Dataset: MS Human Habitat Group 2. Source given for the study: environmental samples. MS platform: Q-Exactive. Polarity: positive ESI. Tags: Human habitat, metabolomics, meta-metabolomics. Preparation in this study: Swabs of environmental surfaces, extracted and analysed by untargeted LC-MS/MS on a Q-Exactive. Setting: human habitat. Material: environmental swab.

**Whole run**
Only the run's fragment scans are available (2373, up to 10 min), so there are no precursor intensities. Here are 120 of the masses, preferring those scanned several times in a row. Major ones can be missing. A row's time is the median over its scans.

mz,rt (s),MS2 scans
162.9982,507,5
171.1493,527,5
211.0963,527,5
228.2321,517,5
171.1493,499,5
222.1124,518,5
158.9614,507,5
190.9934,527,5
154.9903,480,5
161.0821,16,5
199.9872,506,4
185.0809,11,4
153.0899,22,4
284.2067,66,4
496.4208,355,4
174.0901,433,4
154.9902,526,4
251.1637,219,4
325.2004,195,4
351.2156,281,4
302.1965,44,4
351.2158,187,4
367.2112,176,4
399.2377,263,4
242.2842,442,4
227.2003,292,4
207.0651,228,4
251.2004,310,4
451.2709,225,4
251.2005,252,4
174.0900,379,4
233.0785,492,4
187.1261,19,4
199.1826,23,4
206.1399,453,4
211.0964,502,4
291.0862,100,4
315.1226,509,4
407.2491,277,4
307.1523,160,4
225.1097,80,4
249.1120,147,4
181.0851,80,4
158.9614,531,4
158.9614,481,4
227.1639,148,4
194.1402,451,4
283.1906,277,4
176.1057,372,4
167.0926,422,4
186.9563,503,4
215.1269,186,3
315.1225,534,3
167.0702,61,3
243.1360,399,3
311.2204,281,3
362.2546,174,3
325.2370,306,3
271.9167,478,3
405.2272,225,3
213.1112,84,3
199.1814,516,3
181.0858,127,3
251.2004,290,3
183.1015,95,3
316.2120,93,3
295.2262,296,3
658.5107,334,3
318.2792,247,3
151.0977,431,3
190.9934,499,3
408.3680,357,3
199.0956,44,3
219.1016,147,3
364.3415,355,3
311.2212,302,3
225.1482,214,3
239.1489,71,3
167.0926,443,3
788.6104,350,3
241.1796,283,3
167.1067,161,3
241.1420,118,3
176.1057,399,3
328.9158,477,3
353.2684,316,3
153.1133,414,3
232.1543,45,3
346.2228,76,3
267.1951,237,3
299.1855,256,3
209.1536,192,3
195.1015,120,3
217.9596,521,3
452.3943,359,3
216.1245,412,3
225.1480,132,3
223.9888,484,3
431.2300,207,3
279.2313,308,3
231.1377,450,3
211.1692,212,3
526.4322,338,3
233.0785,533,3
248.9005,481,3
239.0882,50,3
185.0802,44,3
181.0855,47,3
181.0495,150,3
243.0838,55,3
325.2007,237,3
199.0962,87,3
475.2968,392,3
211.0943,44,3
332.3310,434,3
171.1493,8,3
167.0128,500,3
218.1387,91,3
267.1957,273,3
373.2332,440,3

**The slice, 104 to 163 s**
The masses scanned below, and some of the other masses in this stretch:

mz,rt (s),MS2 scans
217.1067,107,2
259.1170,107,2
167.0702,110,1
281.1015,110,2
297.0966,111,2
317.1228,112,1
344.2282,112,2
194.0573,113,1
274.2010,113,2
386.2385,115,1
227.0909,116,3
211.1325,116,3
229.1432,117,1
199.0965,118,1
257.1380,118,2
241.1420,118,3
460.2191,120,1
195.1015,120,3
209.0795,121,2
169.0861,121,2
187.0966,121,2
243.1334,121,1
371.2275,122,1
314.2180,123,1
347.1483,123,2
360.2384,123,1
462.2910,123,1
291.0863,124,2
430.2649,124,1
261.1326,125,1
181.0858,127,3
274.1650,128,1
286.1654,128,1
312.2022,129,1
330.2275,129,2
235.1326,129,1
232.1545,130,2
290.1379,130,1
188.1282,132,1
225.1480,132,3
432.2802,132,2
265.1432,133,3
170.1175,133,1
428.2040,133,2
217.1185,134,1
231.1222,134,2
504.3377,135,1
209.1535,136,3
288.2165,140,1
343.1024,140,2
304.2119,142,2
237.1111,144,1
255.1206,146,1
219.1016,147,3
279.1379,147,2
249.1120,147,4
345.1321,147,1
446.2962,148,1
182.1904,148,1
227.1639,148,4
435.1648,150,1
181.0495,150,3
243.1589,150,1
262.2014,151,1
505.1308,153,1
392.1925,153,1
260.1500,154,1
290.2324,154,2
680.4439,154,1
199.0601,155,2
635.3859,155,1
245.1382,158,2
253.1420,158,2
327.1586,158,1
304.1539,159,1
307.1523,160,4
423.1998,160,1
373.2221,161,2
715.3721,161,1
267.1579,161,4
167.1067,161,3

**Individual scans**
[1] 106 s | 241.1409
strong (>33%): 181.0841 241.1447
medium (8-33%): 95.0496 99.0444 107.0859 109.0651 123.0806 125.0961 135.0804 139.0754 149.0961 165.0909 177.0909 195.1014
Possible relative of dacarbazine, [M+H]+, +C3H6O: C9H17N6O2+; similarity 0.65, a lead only.

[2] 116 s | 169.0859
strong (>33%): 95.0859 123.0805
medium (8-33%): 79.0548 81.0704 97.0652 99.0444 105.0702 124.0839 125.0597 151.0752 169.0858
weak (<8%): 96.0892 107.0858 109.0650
Level 3: related to the [M+H]+ ion of Terrein, CCCC1CC(=O)C(=O)C1=O, with +CH2 (+14.0157 Da). 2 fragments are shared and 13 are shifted. That gives C9H12O3 ([M+H]+). Treat the relationship as a lead only.
Peak assignments: 79.0548 = C6H7+ (C3H6O3 lost) | 81.0704 = C6H9+ (C3H4O3 lost) | 95.0859 = C7H11+ (C2H2O3 lost) | 97.0652 = C6H9O+ (C3H4O2 lost) | 99.0444 = C5H7O2+ (C4H6O lost) | 105.0702 = C8H9+ (CH2O2 + H2O lost) | 107.0858 = C8H11+ (CH2O3 lost) | 109.0650 = C7H9O+ (C2H4O2 lost) | 125.0597 = C7H9O2+ (C2H4O lost) | 151.0752 = C9H11O2+ (H2O lost) | 169.0858 = C9H13O3+ (precursor)

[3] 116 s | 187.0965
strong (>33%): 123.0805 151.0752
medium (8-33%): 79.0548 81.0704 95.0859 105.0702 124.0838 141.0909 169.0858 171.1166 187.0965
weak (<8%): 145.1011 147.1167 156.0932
C9H15O4+; most likely C9H14O4 as [M+H]+. No structure assigned. Confidence 0.81.
Peak assignments: 79.0548 = C6H7+ (C3H8O4 lost) | 81.0704 = C6H9+ (C3H6O4 lost) | 95.0859 = C7H11+ (C2H4O4 lost) | 105.0702 = C8H9+ | 141.0909 = C8H13O2+ (CH2O2 lost) | 151.0752 = C9H11O2+ (2 H2O lost) | 169.0858 = C9H13O3+ (H2O lost) | 187.0965 = C9H15O4+ (precursor)

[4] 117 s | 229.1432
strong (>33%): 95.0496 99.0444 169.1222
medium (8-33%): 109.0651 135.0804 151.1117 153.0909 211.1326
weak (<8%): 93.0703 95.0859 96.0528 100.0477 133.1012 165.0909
C12H21O4+; most likely C12H20O4 as [M+H]+. No structure assigned. Confidence 0.96.
Peak assignments: 93.0703 = C7H9+ (C5H12O4 lost) | 95.0496 = C6H7O+ (C6H14O3 lost) | 95.0859 = C7H11+ (C5H10O4 lost) | 99.0444 = C5H7O2+ (C7H14O2 lost) | 109.0651 = C7H9O+ (C5H12O3 lost) | 133.1012 = C10H13+ | 135.0804 = C9H11O+ | 151.1117 = C10H15O+ (C2H6O3 lost) | 153.0909 = C9H13O2+ (C3H8O2 lost) | 165.0909 = C10H13O2+ | 169.1222 = C10H17O2+ (C2H4O2 lost) | 211.1326 = C12H19O3+ (H2O lost)

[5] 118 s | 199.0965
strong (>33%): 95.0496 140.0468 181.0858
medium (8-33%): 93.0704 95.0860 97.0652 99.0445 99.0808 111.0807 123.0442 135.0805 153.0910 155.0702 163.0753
C10H15O4+; most likely C10H14O4 as [M+H]+. No structure assigned. This scan alone may not settle the call. Confidence 0.88.
Peak assignments: 93.0704 = C7H9+ (C3H6O4 lost) | 95.0496 = C6H7O+ (C4H8O3 lost) | 95.0860 = C7H11+ (C3H4O4 lost) | 97.0652 = C6H9O+ (C4H6O3 lost) | 99.0445 = C5H7O2+ (C5H8O2 lost) | 99.0808 = C6H11O+ (C4H4O3 lost) | 111.0807 = C7H11O+ (C3H4O3 lost) | 123.0442 = C7H7O2+ (C3H8O2 lost) | 135.0805 = C9H11O+ (CH2O2 + H2O lost) | 140.0468 = C7H8O3+• | 153.0910 = C9H13O2+ (CH2O2 lost) | 155.0702 = C8H11O3+ (C2H4O lost) | 163.0753 = C10H11O2+ (2 H2O lost) | 181.0858 = C10H13O3+ (H2O lost)

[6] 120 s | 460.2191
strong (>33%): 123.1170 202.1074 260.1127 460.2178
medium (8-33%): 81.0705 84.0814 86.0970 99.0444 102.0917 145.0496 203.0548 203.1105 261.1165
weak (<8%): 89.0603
Best ion formula, uncertain: C21H34NO10+. Confidence 0.58.
Ranked candidates for C21H33NO10 [M+H]+: CC1(C)CC(OC(=O)CCC(=O)O)CC(C)(C)N1CCOC(=O)CCC(=O)OCC(=O)O (in silico) (11%) | something else (89%)
Peak assignments: 81.0705 = C6H9+ | 84.0814 = C5H10N+ | 86.0970 = C5H12N+ | 89.0603 = C4H9O2+ | 99.0444 = C5H7O2+ | 102.0917 = C5H12NO+ | 123.1170 = C9H15+ | 145.0496 = C6H9O4+ | 202.1074 = C9H16NO4+ | 203.0548 = C8H11O6+ | 260.1127 = C11H18NO6+ | 460.2178 = C21H34NO10+ (precursor)

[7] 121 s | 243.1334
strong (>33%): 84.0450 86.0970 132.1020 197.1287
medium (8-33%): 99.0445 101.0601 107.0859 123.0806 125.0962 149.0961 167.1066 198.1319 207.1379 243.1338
C11H19N2O4+; most likely C11H18N2O4 as [M+H]+. No structure assigned. Confidence 0.92. Likely class: Carboxylic acids and derivatives.
Ranked candidates for C11H18N2O4 [M+H]+: Pyroglutamylleucine, CC(C)CC(NC(=O)C1CCC(=O)N1)C(=O)O (13%) | CC(C)CC1NC(=O)C(CCC(=O)O)NC1=O (3%) | something else (84%)
Peak assignments: 84.0450 = C4H6NO+ (C7H13NO3 lost) | 86.0970 = C5H12N+ (C6H7NO4 lost) | 99.0445 = C5H7O2+ (C6H12N2O2 lost) | 101.0601 = C5H9O2+ (C6H10N2O2 lost) | 107.0859 = C8H11+ (C3H8N2O4 lost) | 132.1020 = C6H14NO2+ (C5H5NO2 lost) | 149.0961 = C10H13O+ (CH6N2O3 lost) | 167.1066 = C10H15O2+ (CH4N2O2 lost) | 197.1287 = C10H17N2O2+ (CH2O2 lost) | 243.1338 = C11H19N2O4+ (precursor)

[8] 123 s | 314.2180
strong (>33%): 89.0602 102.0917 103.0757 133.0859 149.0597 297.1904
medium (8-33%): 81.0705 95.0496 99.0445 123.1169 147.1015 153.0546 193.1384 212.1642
The ion is C13H32NO7+. Confidence 1.00.
Peak assignments: 81.0705 = C6H9+ | 89.0602 = C4H9O2+ | 95.0496 = C6H7O+ | 99.0445 = C5H7O2+ | 103.0757 = C5H11O2+ | 123.1169 = C9H15+ | 133.0859 = C6H13O3+ | 147.1015 = C7H15O3+ | 149.0597 = C9H9O2+ | 153.0546 = C8H9O3+ | 212.1642 = C12H22NO2+ | 297.1904 = C13H29O7+ (NH3 lost)

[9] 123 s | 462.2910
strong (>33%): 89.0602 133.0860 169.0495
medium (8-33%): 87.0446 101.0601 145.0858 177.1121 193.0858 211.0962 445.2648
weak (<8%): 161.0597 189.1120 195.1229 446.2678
C19H44NO11+; most likely C19H40O11 as [M+NH4]+. No structure assigned. Confidence 0.98. Likely class: Glycerolipids.
Peak assignments: 87.0446 = C4H7O2+ | 89.0602 = C4H9O2+ | 101.0601 = C5H9O2+ | 133.0860 = C6H13O3+ | 145.0858 = C7H13O3+ | 161.0597 = C10H9O2+ | 169.0495 = C8H9O4+ | 177.1121 = C8H17O4+ | 189.1120 = C9H17O4+ | 193.0858 = C11H13O3+ | 195.1229 = C8H19O5+ | 211.0962 = C11H15O4+ | 445.2648 = C19H41O11+ (NH3 lost)

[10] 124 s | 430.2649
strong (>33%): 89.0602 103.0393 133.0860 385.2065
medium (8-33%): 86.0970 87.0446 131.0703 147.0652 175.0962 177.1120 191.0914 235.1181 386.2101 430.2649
C18H40NO10+; most likely C18H36O10 as [M+NH4]+. No structure assigned. Confidence 0.93.
Ranked candidates for C18H36O10 [M+NH4]+: CCOC(=O)COCCOCCOCCOCCOCCOCCOCCO (35%) | COC(=O)CCOCCOCCOCCOCCOCCOCCOCCO (13%) | something else (52%)
Peak assignments: 87.0446 = C4H7O2+ | 89.0602 = C4H9O2+ | 103.0393 = C4H7O3+ | 131.0703 = C6H11O3+ | 133.0860 = C6H13O3+ | 147.0652 = C6H11O4+ | 175.0962 = C8H15O4+ | 177.1120 = C8H17O4+ | 191.0914 = C8H15O5+ | 235.1181 = C10H19O6+ | 385.2065 = C16H33O10+ (C2H7N lost) | 430.2649 = C18H40NO10+ (precursor)

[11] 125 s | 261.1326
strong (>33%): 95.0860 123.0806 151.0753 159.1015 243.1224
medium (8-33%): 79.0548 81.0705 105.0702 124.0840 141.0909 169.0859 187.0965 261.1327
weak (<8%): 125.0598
Best ion formula, uncertain: C12H21O6+. Confidence 0.63.
Peak assignments: 79.0548 = C6H7+ (C6H14O6 lost) | 81.0705 = C6H9+ (C6H12O6 lost) | 95.0860 = C7H11+ (C5H10O6 lost) | 105.0702 = C8H9+ | 125.0598 = C7H9O2+ (C5H12O4 lost) | 141.0909 = C8H13O2+ (C4H8O4 lost) | 151.0753 = C9H11O2+ | 159.1015 = C8H15O3+ (C4H6O3 lost) | 169.0859 = C9H13O3+ (C3H8O3 lost) | 187.0965 = C9H15O4+ (C3H6O2 lost) | 243.1224 = C12H19O5+ (H2O lost) | 261.1327 = C12H21O6+ (precursor)

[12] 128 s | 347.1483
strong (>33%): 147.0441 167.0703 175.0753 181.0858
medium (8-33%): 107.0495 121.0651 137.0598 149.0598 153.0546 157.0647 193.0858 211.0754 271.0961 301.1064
The ion is C19H23O6+. Confidence 1.00.
Peak assignments: 107.0495 = C7H7O+ | 121.0651 = C8H9O+ | 137.0598 = C8H9O2+ | 147.0441 = C9H7O2+ | 149.0598 = C9H9O2+ (C10H14O4 lost) | 153.0546 = C8H9O3+ (C11H14O3 lost) | 157.0647 = C11H9O+ (C8H14O5 lost) | 167.0703 = C9H11O3+ (C10H12O3 lost) | 175.0753 = C11H11O2+ (C8H12O4 lost) | 181.0858 = C10H13O3+ (C9H10O3 lost) | 193.0858 = C11H13O3+ (C8H10O3 lost) | 211.0754 = C14H11O2+ (C5H12O4 lost) | 271.0961 = C16H15O4+ (C3H8O2 lost) | 301.1064 = C17H17O5+ (C2H6O lost)

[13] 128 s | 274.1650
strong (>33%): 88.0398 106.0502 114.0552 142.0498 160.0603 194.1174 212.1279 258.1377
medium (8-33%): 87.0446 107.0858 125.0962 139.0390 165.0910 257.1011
The ion is C13H24NO5+. Confidence 0.99. Likely class: Carboxylic acids and derivatives.
Peak assignments: 87.0446 = C4H7O2+ (C9H17NO3 lost) | 88.0398 = C3H6NO2+ (C10H18O3 lost) | 106.0502 = C3H8NO3+ (C10H16O2 lost) | 107.0858 = C8H11+ (C5H13NO5 lost) | 114.0552 = C5H8NO2+ (C8H16O3 lost) | 139.0390 = C7H7O3+ | 142.0498 = C6H8NO3+ (C7H16O2 lost) | 160.0603 = C6H10NO4+ (C7H14O lost) | 165.0910 = C10H13O2+ | 194.1174 = C11H16NO2+ | 212.1279 = C11H18NO3+ (C2H6O2 lost)

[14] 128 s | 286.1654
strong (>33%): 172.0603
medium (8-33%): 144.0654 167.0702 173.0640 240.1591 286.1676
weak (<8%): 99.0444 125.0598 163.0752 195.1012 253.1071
C14H24NO5+; most likely C14H23NO5 as [M+H]+. No structure assigned. Confidence 0.91. Likely class: Carboxylic acids and derivatives.
Peak assignments: 99.0444 = C5H7O2+ (C9H17NO3 lost) | 125.0598 = C7H9O2+ (C7H15NO3 lost) | 144.0654 = C6H10NO3+ (C8H14O2 lost) | 167.0702 = C9H11O3+ (C5H13NO2 lost) | 172.0603 = C7H10NO4+ (C7H14O lost) | 195.1012 = C11H15O3+ (C3H9NO2 lost) | 240.1591 = C13H22NO3+ (CH2O2 lost) | 286.1676 = C14H24NO5+ (precursor)

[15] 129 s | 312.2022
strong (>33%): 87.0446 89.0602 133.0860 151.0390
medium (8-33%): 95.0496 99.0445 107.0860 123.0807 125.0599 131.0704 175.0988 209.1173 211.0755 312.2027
C13H30NO7+; most likely C13H26O7 as [M+NH4]+. No structure assigned. Confidence 0.94.
Ranked candidates for C13H26O7 [M+NH4]+: COCCOCCOCCOCCOCCC(=O)OC (22%) | OCCOCCOCCOCCOCCOCC1CO1 (4%) | something else (74%)
Peak assignments: 87.0446 = C4H7O2+ | 89.0602 = C4H9O2+ | 95.0496 = C6H7O+ | 99.0445 = C5H7O2+ | 107.0860 = C8H11+ | 125.0599 = C7H9O2+ | 131.0704 = C6H11O3+ | 133.0860 = C6H13O3+ (C7H17NO4 lost) | 151.0390 = C8H7O3+ | 209.1173 = C12H17O3+ | 312.2027 = C13H30NO7+ (precursor)

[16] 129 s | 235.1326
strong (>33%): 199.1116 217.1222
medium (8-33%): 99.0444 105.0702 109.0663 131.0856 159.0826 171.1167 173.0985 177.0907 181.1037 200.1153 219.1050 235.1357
C14H19O3+; most likely C14H18O3 as [M+H]+. No structure assigned. Confidence 0.96.
Peak assignments: 99.0444 = C5H7O2+ (C9H12O lost) | 105.0702 = C8H9+ (C6H10O3 lost) | 131.0856 = C10H11+ (C4H8O3 lost) | 171.1167 = C13H15+ (CH2O2 + H2O lost) | 177.0907 = C11H13O2+ (C3H6O lost) | 199.1116 = C14H15O+ (2 H2O lost) | 217.1222 = C14H17O2+ (H2O lost) | 235.1357 = C14H19O3+ (precursor)

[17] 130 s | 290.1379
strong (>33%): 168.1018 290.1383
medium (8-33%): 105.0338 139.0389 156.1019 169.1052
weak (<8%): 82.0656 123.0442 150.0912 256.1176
[M+H]+ of C16H19NO4. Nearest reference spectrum Benzoylecgonine, CN1C2CCC1C(C(=O)O)C(OC(=O)c1ccccc1)C2; the fit is partial, so an isomer is as likely. Belongs to Benzenoids > Benzene and substituted derivatives.
Peak assignments: 82.0656 = C5H8N+ | 105.0338 = C7H5O+ (C9H15NO3 lost) | 150.0912 = C9H12NO+ (C7H8O3 lost) | 168.1018 = C9H14NO2+ (C7H6O2 lost) | 290.1383 = C16H20NO4+ (precursor)

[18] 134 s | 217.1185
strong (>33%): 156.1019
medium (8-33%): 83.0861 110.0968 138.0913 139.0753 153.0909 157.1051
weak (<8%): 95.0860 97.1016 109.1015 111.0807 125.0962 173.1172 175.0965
C9H17N2O4+; most likely C9H16N2O4 as [M+H]+. No structure assigned. Confidence 0.79.
Ranked candidates for C9H16N2O4 [M+H]+: NC(=O)NC(=O)CCCCCCC(=O)O (in silico) (19%) | something else (81%)
Peak assignments: 83.0861 = C6H11+ (C3H6N2O4 lost) | 95.0860 = C7H11+ (C2H6N2O4 lost) | 97.1016 = C7H13+ (C2H4N2O4 lost) | 109.1015 = C8H13+ (CH4N2O4 lost) | 110.0968 = C7H12N+ (C2H5NO4 lost) | 111.0807 = C7H11O+ (C2H6N2O3 lost) | 138.0913 = C8H12NO+ (CH5NO3 lost) | 139.0753 = C8H11O2+ (CH6N2O2 lost) | 156.1019 = C8H14NO2+ (CH3NO2 lost) | 175.0965 = C8H15O4+ (CH2N2 lost)

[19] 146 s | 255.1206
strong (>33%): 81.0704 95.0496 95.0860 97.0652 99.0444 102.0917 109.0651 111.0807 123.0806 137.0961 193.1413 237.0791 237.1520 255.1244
Best ion formula, uncertain: C11H20NaO5+. The call may need more than this one scan. Confidence 0.52.
Peak assignments: 81.0704 = C6H9+ (C5H11NaO5 lost) | 95.0496 = C6H7O+ | 95.0860 = C7H11+ (C4H9NaO5 lost) | 97.0652 = C6H9O+ (C5H11NaO4 lost) | 99.0444 = C5H7O2+ (C6H13NaO3 lost) | 109.0651 = C7H9O+ | 111.0807 = C7H11O+ (C4H9NaO4 lost) | 137.0961 = C9H13O+

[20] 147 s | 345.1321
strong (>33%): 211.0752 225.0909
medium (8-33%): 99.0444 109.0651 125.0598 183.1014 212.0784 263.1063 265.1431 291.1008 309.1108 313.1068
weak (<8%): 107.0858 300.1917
C19H21O6+; most likely C19H20O6 as [M+H]+. No structure assigned. This scan alone may not settle the call. Confidence 0.85.
Ranked candidates for C19H20O6 [M+H]+: carpinontriol B, O=C1CCc2ccc(O)c(c2)-c2cc(ccc2O)CC(O)C(O)C1O (10%) | Carpinontriol A, O=C1CC(O)C(O)Cc2ccc(O)c(c2)-c2cc(ccc2O)CC1O (9%) | O=C1CC(O)Cc2ccc(O)c(c2)-c2cc(ccc2O)CC(O)C1O (4%) | something else (77%)
Peak assignments: 99.0444 = C5H7O2+ | 107.0858 = C8H11+ | 109.0651 = C7H9O+ | 125.0598 = C7H9O2+ | 183.1014 = C10H15O3+ (C9H6O3 lost) | 211.0752 = C14H11O2+ (C5H10O4 lost) | 225.0909 = C15H13O2+ (C4H8O4 lost) | 263.1063 = C18H15O2+ | 291.1008 = C19H15O3+ (3 H2O lost) | 313.1068 = C18H17O5+ (CH4O lost)

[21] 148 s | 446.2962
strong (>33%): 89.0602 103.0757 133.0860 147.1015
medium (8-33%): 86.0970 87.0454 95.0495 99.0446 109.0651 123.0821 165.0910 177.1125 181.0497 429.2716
Best ion formula, uncertain: C19H44NO10+. Confidence 0.61. Likely class: Organooxygen compounds.
Ranked candidates for C19H40O10 [M+NH4]+: nonaethylene glycol monomethyl ether, COCCOCCOCCOCCOCCOCCOCCOCCOCCO (45%) | something else (55%)
Peak assignments: 89.0602 = C4H9O2+ | 95.0495 = C6H7O+ | 99.0446 = C5H7O2+ | 103.0757 = C5H11O2+ | 109.0651 = C7H9O+ | 133.0860 = C6H13O3+ | 147.1015 = C7H15O3+ | 165.0910 = C10H13O2+ | 177.1125 = C8H17O4+ | 181.0497 = C9H9O4+ | 429.2716 = C19H41O10+ (NH3 lost)

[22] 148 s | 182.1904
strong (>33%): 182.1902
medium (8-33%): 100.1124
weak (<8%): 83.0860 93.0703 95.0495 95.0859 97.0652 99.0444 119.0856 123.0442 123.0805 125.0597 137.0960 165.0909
The ion is C12H24N+.

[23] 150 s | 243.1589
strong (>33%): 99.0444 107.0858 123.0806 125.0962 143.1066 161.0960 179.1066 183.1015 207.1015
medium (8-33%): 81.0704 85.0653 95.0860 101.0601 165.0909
Low-mass fragments fit 107.0858 C8H11+, 101.0601 C5H9O2+, 99.0444 C5H7O2+, 95.0860 C7H11+, 85.0653 C5H9O+, 81.0704 C6H9+.

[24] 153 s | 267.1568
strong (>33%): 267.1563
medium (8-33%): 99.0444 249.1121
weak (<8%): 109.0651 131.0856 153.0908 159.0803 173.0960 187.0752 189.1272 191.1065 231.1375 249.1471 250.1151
Best ion formula, uncertain: C13H24NaO4+. Possibly formed in the source.

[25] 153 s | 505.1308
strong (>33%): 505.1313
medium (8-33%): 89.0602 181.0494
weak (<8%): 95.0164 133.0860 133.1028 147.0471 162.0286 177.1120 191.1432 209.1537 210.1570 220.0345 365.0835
[M+Na]+ of C22H26O12; a weak lead is 4-Hydroxy-2-methoxyphenol 1-O-(6-O-syringoyl)glucoside, COc1cc(O)ccc1OC1OC(COC(=O)c2cc(OC)c(O)c(OC)c2)C(O)C(O)C1O or something close to it. Confidence 0.52. Likely class: Tannins.
Ranked candidates for C22H26O12 [M+Na]+: 4-Hydroxy-2-methoxyphenol 1-O-(6-O-syringoyl)glucoside, COc1cc(O)ccc1OC1OC(COC(=O)c2cc(OC)c(O)c(OC)c2)C(O)C(O)C1O (20%) | COc1cc(OC2OC(COC(=O)c3cc(OC)c(O)c(OC)c3)C(O)C(O)C2O)ccc1O (16%) | something else (64%)
Peak assignments: 89.0602 = C4H9O2+ | 133.0860 = C6H13O3+ | 162.0286 = C7H7NaO3+• | 177.1120 = C8H17O4+ | 181.0494 = C9H9O4+ | 191.1432 = C13H19O+ | 209.1537 = C13H21O2+ | 220.0345 = C9H9NaO5+• | 365.0835 = C15H18NaO9+ (C7H8O3 lost) | 505.1313 = C22H26NaO12+ (precursor)

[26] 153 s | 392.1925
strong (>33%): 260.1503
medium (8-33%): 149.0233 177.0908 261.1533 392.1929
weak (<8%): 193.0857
Likely magnesium adduct ion: MgC16H33N2O5Cl+. Confidence 0.54.

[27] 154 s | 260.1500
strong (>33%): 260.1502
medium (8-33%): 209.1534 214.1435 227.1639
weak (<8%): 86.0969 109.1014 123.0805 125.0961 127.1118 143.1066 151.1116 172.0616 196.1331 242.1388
Best ion formula, uncertain: C12H22NO5+. Confidence 0.75.
Peak assignments: 86.0969 = C5H12N+ (C7H10O5 lost) | 109.1014 = C8H13+ (C4H9NO5 lost) | 127.1118 = C8H15O+ (C4H7NO4 lost) | 143.1066 = C8H15O2+ (C4H7NO3 lost) | 151.1116 = C10H15O+ (C2H7NO4 lost) | 172.0616 = C7H10NO4+ (C5H12O lost) | 196.1331 = C11H18NO2+ (CH2O2 + H2O lost) | 214.1435 = C11H20NO3+ (CH2O2 lost) | 242.1388 = C12H20NO4+ (H2O lost) | 260.1502 = C12H22NO5+ (precursor)

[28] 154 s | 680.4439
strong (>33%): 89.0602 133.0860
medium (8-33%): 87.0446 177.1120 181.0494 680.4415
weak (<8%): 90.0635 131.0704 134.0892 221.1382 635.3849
C30H66NO15+; most likely C30H62O15 as [M+NH4]+. No structure assigned. Confidence 0.86. Likely class: Organooxygen compounds.
Ranked candidates for C30H62O15 [M+NH4]+: CCOCCOCCOCCOCCOCCOCCOCCOCCOCCOCCOCCOCCOCCOCCO (43%) | OCCOCCOCCOCCOCCOCCOCCCCOCCOCCOCCOCCOCCOCCOCCO (17%) | something else (40%)
Peak assignments: 87.0446 = C4H7O2+ | 89.0602 = C4H9O2+ | 131.0704 = C6H11O3+ | 133.0860 = C6H13O3+ | 177.1120 = C8H17O4+ | 181.0494 = C9H9O4+ | 221.1382 = C10H21O5+ | 635.3849 = C28H59O15+ (C2H7N lost) | 680.4415 = C30H66NO15+ (precursor)

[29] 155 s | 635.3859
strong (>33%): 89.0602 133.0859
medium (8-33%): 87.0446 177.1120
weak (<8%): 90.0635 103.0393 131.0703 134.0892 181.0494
Likely HO-PEG14-OH, OCCOCCOCCOCCOCCOCCOCCOCCOCCOCCOCCOCCOCCOCCO (C28H58O15, [M+H]+). Confidence 0.83. Likely class: Organooxygen compounds.
Ranked candidates for C28H58O15 [M+H]+: HO-PEG14-OH, OCCOCCOCCOCCOCCOCCOCCOCCOCCOCCOCCOCCOCCOCCO (83%) | something else (17%)
Peak assignments: 87.0446 = C4H7O2+ | 89.0602 = C4H9O2+ (*CCOCCO) | 103.0393 = C4H7O3+ | 131.0703 = C6H11O3+ | 133.0859 = C6H13O3+ (*CCOCCOCCO) | 177.1120 = C8H17O4+ (*CCOCCOCCOCCO) | 181.0494 = C9H9O4+

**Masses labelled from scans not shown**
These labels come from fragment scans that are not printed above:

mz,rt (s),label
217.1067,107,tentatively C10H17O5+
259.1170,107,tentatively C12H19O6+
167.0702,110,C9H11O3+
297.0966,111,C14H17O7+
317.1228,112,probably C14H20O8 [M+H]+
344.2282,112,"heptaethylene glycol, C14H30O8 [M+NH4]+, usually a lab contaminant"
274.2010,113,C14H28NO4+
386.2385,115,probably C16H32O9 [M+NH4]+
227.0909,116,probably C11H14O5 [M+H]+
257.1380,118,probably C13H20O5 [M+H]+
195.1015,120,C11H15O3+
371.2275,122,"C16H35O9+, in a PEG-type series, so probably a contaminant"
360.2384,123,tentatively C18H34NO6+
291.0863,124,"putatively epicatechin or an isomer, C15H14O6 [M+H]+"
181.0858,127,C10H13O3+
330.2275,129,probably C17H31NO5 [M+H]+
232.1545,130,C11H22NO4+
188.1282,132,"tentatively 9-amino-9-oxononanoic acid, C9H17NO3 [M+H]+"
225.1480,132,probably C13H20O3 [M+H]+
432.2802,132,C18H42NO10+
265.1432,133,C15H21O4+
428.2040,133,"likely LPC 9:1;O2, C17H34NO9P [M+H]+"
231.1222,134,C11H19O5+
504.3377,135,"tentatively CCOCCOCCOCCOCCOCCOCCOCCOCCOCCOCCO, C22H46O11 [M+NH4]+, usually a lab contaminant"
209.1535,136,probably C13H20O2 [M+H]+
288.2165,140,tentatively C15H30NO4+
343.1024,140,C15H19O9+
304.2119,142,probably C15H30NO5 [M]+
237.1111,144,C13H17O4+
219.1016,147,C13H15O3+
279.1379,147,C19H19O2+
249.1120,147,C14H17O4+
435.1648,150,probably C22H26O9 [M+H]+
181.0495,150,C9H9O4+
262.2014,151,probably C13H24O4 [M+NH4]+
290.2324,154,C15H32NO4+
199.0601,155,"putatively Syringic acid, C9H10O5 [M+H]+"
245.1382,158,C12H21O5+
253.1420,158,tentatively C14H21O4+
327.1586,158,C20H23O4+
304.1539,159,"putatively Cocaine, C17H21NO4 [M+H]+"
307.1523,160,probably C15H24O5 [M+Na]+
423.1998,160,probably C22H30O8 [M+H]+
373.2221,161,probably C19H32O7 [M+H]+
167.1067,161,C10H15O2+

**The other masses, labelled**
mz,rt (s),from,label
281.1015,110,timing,probably [M+H-2H2O]+ of the molecule that gives 317.1228 (C14H20O8)
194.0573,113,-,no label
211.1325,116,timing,probably [M+H-H2O]+ of the molecule that gives 229.1432 (C12H20O4)
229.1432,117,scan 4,probably C12H20O4 [M+H]+
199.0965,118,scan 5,probably C10H14O4 [M+H]+
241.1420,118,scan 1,no label
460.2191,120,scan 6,tentatively C21H34NO10+
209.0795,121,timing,probably [M+H-H2O]+ of the molecule that gives 227.0909 (C11H14O5)
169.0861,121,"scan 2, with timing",probably [M+H-H2O]+ of the molecule that gives 187.0966 (C9H14O4)
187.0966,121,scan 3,probably C9H14O4 [M+H]+
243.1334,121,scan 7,probably C11H18N2O4 [M+H]+
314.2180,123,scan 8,C13H32NO7+
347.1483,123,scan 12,C19H23O6+
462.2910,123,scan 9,probably C19H40O11 [M+NH4]+
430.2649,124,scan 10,probably C18H36O10 [M+NH4]+
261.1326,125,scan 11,tentatively C12H21O6+
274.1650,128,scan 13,C13H24NO5+
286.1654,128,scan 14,probably C14H23NO5 [M+H]+
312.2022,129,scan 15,probably C13H26O7 [M+NH4]+
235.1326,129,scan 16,probably C14H18O3 [M+H]+
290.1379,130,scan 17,"tentatively Benzoylecgonine or an isomer, C16H19NO4 [M+H]+"
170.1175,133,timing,probably [M+H-H2O]+ of the molecule that gives 188.1282 (tentatively 9-amino-9-oxononanoic acid)
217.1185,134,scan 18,probably C9H16N2O4 [M+H]+
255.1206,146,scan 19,tentatively C11H20NaO5+
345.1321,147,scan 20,probably C19H20O6 [M+H]+
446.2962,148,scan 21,tentatively C19H44NO10+
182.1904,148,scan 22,probably C12H24N+
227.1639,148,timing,probably [M+H-H2O]+ of the molecule that gives 262.2014 (C13H24O4)
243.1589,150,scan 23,no label
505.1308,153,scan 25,"tentatively 4-Hydroxy-2-methoxyphenol 1-O-(6-O-syringoyl)glucoside or an isomer, C22H26O12 [M+Na]+"
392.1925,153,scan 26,probably a magnesium adduct ion
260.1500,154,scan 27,tentatively C12H22NO5+
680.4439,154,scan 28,"probably C30H62O15 [M+NH4]+, in a PEG-type series, so probably a contaminant"
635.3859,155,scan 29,"likely HO-PEG14-OH, C28H58O15 [M+H]+, usually a lab contaminant"
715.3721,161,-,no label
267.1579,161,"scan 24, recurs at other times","tentatively C13H24NaO4+ (perhaps background, or a peak's tail)"

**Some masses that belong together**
- At 112 s, 2 masses probably come from one molecule, C14H20O8: 317.1228 [M+H]+ and 281.1015 [M+H-2H2O]+.
- At 116 s, 2 masses probably come from one molecule, C11H14O5: 227.0909 [M+H]+ and 209.0795 [M+H-H2O]+.
- At 117 s, 2 masses probably come from one molecule, C12H20O4: 229.1432 [M+H]+ and 211.1325 [M+H-H2O]+.
- At 121 s, 2 masses probably come from one molecule, C9H14O4: 187.0966 [M+H]+ and 169.0861 [M+H-H2O]+.
- At 132 s, 2 masses probably come from one molecule, tentatively 9-amino-9-oxononanoic acid (C9H17NO3): 188.1282 [M+H]+ and 170.1175 [M+H-H2O]+.
- At 151 s, 2 masses probably come from one molecule, C13H24O4: 262.2014 [M+NH4]+ and 227.1639 [M+H-H2O]+.